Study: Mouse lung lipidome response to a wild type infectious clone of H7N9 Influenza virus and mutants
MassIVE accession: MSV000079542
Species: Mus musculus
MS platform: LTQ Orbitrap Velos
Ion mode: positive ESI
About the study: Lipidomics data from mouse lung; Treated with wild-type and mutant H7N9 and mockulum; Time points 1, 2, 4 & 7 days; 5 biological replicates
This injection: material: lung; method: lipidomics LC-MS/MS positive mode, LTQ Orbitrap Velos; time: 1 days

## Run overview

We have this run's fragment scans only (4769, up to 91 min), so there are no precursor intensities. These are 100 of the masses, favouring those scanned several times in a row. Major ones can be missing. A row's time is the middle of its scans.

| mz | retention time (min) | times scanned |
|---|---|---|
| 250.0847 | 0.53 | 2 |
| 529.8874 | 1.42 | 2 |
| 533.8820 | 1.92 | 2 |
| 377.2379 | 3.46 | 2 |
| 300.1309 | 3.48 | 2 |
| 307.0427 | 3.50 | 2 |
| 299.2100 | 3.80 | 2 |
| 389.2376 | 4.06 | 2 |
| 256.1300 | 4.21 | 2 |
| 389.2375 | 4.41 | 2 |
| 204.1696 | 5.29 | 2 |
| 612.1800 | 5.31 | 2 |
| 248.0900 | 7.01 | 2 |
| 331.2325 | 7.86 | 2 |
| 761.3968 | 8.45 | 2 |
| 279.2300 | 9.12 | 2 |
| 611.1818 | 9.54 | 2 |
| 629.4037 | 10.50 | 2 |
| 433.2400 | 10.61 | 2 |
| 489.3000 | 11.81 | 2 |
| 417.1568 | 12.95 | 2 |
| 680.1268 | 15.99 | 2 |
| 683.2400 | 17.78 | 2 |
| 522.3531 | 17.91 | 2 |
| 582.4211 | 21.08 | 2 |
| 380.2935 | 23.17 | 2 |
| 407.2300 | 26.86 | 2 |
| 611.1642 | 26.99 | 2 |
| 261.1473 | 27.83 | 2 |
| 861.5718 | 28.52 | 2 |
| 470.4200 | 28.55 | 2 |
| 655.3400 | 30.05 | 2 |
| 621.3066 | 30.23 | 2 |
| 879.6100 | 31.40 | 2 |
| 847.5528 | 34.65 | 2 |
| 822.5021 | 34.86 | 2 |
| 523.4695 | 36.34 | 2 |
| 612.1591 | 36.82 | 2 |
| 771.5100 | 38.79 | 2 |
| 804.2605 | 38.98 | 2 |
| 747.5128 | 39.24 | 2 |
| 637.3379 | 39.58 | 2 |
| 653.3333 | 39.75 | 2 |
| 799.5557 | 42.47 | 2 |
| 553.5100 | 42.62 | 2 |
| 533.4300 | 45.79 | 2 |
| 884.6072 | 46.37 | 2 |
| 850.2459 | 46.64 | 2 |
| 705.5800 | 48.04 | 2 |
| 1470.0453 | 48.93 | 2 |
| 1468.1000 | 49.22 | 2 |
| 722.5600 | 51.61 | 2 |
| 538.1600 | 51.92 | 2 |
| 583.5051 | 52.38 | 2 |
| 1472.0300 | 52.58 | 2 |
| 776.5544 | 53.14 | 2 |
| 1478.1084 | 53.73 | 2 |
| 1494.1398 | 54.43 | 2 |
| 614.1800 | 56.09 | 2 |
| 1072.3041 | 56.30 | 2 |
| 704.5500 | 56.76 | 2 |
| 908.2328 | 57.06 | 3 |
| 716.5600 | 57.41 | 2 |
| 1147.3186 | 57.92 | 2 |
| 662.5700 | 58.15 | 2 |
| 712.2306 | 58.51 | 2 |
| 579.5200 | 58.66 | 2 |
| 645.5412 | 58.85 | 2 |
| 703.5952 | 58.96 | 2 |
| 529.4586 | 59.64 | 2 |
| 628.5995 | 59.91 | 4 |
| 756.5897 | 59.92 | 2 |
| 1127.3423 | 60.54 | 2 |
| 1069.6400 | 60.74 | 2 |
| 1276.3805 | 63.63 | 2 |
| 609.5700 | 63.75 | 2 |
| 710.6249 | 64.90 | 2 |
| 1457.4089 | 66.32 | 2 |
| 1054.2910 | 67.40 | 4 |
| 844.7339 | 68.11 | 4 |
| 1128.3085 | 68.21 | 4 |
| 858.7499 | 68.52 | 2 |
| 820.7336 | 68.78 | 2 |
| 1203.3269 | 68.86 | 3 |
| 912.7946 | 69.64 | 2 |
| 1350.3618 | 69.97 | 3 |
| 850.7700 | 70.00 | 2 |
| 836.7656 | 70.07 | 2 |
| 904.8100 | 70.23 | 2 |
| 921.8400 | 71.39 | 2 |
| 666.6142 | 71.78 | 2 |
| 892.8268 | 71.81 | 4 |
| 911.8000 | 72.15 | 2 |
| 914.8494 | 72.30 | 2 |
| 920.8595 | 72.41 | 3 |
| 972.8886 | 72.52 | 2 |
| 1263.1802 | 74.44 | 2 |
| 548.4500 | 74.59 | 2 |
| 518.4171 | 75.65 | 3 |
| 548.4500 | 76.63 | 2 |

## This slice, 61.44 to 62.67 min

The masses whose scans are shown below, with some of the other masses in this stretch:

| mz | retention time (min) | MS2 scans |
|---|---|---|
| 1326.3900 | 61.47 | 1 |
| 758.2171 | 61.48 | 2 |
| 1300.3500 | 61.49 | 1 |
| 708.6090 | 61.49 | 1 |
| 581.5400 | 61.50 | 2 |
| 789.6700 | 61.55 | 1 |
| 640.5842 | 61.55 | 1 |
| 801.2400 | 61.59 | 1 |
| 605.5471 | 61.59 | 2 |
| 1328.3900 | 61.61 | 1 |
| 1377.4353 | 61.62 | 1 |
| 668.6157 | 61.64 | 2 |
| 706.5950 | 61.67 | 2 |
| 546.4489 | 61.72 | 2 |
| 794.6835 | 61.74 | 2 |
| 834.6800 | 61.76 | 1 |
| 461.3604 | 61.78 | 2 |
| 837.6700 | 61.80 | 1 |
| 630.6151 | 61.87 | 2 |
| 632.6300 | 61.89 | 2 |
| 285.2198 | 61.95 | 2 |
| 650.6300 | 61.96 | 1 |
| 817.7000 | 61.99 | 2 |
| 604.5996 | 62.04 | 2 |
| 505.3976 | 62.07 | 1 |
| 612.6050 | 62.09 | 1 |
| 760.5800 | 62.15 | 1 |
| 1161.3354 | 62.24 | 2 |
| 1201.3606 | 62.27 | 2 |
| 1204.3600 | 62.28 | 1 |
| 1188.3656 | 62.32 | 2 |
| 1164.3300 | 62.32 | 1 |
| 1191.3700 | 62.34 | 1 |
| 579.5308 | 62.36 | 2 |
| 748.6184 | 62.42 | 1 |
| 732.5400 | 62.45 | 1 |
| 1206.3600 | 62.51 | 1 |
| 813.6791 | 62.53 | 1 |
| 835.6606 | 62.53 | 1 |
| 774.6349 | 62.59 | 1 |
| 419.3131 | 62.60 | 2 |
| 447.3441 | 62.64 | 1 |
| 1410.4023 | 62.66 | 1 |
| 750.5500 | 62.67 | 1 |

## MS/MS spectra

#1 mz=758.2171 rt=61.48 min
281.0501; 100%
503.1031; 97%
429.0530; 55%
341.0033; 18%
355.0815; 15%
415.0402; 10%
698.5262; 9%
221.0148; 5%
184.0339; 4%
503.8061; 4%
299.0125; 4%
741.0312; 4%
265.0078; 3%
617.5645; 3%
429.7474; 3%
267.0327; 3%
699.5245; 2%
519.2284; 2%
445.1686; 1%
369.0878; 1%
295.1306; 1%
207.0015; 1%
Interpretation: Reads as siloxane background ion. A better scan would help confirm this.

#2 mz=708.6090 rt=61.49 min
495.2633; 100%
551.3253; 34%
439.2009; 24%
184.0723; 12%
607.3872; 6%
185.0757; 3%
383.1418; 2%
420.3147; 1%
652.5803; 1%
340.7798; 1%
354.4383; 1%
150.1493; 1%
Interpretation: Tentative composition C43H82NO6+. The call may need more than this one scan. Some main peaks are unassigned, so the spectrum may be mixed.

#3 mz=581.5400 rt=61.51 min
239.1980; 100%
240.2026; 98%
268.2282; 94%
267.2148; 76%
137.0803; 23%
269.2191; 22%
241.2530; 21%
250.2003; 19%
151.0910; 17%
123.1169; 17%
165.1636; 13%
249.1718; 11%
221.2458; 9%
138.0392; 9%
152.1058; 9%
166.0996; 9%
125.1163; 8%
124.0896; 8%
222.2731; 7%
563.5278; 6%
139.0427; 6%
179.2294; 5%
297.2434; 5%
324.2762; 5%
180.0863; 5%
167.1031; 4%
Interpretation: Low-mass fragments fit 165.1636 C12H21+, 123.1169 C9H15+.

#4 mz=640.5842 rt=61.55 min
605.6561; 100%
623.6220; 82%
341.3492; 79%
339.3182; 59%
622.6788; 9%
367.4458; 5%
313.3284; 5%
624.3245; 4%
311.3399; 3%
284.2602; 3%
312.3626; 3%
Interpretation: Tentative composition C39H78NO5+. Some main peaks are unassigned, so the spectrum may be mixed.

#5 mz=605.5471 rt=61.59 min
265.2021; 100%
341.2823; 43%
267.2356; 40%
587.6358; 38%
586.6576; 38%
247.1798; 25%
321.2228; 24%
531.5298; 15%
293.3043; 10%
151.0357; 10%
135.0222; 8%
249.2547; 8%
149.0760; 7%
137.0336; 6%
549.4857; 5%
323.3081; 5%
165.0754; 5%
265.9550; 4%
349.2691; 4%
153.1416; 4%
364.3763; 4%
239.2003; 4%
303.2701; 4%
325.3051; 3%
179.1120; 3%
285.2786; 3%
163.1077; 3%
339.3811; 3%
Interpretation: The ion is C39H73O4+. A better scan would help confirm this. Some main peaks are unassigned, so the spectrum may be mixed.

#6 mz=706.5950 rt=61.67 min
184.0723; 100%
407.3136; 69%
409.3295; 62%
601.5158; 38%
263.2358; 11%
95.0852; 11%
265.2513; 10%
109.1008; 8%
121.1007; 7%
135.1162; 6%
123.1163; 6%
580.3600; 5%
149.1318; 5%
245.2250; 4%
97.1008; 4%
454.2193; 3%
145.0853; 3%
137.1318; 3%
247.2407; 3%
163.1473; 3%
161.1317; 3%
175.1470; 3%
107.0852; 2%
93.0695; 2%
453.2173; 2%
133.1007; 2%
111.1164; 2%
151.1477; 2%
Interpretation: Low-mass fragments fit 135.1162 C10H15+, 123.1163 C9H15+, 121.1007 C9H13+, 109.1008 C8H13+, 95.0852 C7H11+.

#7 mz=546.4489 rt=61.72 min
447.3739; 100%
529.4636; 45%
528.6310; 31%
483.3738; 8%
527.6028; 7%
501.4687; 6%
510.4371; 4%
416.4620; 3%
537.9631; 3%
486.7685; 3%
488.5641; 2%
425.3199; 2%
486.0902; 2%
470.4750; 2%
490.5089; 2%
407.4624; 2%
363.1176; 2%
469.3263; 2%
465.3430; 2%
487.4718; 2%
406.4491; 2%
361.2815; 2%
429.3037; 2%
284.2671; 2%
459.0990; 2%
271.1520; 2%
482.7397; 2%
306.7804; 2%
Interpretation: The ion is C34H60NO4+. A better scan would help confirm this.

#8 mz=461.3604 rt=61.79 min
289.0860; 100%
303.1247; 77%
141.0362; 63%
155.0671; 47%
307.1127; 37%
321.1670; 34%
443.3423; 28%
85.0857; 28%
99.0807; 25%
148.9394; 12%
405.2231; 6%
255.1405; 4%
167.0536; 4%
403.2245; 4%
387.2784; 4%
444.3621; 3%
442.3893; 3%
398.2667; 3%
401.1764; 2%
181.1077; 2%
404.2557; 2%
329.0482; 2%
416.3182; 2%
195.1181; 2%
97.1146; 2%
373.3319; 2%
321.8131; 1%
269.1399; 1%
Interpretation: The ion is C29H49O4+. A better scan would help confirm this. Some main peaks are unassigned, so the spectrum may be mixed.

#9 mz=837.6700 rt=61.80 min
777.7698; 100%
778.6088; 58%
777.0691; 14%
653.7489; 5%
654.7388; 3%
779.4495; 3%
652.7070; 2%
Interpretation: Tentative composition C47H93N2NaO6P+. The selected precursor is its M+2 isotope peak.

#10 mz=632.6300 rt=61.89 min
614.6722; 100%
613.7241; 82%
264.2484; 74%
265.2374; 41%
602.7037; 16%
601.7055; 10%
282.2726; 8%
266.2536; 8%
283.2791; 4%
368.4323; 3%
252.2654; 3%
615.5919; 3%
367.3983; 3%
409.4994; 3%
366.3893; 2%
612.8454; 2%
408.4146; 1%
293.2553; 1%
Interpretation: Tentative composition C42H82NO2+. A better scan would help confirm this. Some main peaks are unassigned, so the spectrum may be mixed.

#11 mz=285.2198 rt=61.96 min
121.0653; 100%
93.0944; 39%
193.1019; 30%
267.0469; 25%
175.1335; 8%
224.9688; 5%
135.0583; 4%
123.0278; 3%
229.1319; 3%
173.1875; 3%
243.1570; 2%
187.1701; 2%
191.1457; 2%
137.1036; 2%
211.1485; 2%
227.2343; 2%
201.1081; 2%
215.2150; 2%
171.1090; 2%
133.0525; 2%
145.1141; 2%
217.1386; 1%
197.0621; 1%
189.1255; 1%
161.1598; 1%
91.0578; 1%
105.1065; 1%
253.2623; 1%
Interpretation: The ion is C20H29O+. A better scan would help confirm this.
Peaks: 121.0653: C8H9O+

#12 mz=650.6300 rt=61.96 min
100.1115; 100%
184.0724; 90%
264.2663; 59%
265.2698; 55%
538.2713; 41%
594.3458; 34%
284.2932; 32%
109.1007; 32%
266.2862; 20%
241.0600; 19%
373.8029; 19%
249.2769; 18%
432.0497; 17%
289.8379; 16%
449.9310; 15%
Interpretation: Low-mass fragments fit 109.1007 C8H13+, 100.1115 C6H14N+.

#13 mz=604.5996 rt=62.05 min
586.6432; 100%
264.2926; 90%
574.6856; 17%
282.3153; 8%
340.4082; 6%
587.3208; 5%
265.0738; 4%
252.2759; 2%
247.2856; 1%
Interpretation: The ion is C40H78NO2+. A better scan would help confirm this. Some main peaks are unassigned, so the spectrum may be mixed.

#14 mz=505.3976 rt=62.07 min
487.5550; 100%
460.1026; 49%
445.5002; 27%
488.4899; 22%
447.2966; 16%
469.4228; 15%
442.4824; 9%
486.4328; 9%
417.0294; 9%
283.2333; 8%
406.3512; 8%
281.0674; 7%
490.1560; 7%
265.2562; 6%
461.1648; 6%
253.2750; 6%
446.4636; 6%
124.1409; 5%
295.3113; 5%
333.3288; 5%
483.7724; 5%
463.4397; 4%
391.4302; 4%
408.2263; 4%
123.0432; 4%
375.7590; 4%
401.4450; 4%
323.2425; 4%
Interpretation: Tentative composition C30H53N2O4+. A better scan would help confirm this. Some main peaks are unassigned, so the spectrum may be mixed.

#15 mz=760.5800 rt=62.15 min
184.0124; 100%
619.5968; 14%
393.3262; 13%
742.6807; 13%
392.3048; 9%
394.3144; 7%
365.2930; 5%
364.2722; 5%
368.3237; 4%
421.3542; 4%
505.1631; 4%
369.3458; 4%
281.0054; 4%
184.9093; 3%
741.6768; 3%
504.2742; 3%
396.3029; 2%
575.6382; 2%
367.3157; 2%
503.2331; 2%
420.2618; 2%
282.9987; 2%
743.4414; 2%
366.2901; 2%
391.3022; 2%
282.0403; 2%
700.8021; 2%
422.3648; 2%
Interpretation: Tentative composition C42H83NO8P+.

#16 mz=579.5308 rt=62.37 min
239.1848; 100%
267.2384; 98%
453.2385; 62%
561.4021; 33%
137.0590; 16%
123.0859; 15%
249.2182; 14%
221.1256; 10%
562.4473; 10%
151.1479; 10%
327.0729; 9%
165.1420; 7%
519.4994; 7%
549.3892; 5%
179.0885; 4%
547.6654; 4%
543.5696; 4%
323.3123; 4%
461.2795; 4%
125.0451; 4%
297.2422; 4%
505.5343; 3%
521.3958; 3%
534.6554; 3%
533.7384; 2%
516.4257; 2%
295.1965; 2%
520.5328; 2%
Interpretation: The ion is C37H71O4+. A better scan would help confirm this.

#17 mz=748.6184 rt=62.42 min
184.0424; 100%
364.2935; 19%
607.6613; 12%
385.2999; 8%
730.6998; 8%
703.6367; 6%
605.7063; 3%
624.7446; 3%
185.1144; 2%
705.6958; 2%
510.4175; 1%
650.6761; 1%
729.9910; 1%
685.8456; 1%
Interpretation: C42H87NO7P+; most likely C42H86NO7P as [M+H]+. No structure assigned. A better scan would help confirm this.

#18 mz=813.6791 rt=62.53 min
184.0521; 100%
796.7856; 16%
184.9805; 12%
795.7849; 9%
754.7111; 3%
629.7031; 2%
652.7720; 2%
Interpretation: Tentative composition C47H94N2O6P+. A better scan would help confirm this.

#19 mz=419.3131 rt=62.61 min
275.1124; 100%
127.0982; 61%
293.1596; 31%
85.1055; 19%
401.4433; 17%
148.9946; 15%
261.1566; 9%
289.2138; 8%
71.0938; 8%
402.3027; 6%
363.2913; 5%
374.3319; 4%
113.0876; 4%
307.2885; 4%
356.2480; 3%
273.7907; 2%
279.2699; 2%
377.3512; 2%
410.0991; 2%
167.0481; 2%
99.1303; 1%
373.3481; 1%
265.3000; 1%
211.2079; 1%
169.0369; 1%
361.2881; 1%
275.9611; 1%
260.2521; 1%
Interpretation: Tentative composition C26H43O4+. Some main peaks are unassigned, so the spectrum may be mixed.

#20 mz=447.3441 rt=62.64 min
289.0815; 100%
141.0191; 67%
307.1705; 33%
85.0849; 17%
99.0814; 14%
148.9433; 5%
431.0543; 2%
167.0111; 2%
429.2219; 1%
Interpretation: Tentative composition C28H47O4+. A better scan would help confirm this. Some main peaks are unassigned, so the spectrum may be mixed.

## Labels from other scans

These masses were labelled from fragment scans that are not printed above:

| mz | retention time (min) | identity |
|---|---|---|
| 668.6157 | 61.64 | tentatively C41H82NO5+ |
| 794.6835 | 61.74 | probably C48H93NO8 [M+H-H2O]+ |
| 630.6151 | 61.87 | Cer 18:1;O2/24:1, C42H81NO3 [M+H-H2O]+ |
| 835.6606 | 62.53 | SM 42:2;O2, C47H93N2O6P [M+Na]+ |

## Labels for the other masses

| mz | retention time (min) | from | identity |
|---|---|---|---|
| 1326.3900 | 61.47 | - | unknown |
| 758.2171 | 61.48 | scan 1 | probably a siloxane background ion |
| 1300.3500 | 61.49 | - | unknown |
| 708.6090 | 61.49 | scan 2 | tentatively C43H82NO6+ (the spectrum may be mixed) |
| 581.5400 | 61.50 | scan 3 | unknown |
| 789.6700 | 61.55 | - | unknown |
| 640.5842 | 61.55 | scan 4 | tentatively C39H78NO5+ (the spectrum may be mixed) |
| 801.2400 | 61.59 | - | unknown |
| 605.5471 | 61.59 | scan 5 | probably C39H73O4+ (the spectrum may be mixed) |
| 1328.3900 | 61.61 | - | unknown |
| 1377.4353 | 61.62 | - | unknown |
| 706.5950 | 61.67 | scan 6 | unknown |
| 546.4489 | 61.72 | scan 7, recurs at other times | probably C34H60NO4+ (perhaps background, or a peak's tail) |
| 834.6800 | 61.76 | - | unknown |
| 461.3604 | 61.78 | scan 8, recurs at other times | probably C29H49O4+ (the spectrum may be mixed) (perhaps background, or a peak's tail) |
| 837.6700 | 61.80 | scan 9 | perhaps an isotope peak of C47H93N2NaO6P+ |
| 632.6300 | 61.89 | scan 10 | tentatively C42H82NO2+ (the spectrum may be mixed) |
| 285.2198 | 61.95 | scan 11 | probably C20H29O+ |
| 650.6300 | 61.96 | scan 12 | unknown |
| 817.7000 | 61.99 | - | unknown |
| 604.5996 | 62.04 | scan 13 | probably C40H78NO2+ (the spectrum may be mixed) |
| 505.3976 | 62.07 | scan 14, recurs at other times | tentatively C30H53N2O4+ (the spectrum may be mixed) (perhaps background, or a peak's tail) |
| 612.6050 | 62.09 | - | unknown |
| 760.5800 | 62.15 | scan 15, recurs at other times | tentatively C42H83NO8P+ (perhaps background, or a peak's tail) |
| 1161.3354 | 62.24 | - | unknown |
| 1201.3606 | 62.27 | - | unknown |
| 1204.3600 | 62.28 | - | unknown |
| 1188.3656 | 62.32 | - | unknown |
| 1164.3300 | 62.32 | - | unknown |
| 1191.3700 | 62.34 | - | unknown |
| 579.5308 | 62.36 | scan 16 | probably C37H71O4+ |
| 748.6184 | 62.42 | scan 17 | probably C42H86NO7P [M+H]+ |
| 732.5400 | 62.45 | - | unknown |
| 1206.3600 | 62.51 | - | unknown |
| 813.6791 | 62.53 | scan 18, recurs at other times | tentatively C47H94N2O6P+ (perhaps background, or a peak's tail) |
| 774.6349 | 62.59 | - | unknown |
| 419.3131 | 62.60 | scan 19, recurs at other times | tentatively C26H43O4+ (the spectrum may be mixed) (perhaps background, or a peak's tail) |
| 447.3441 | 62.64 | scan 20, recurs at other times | tentatively C28H47O4+ (the spectrum may be mixed) (perhaps background, or a peak's tail) |
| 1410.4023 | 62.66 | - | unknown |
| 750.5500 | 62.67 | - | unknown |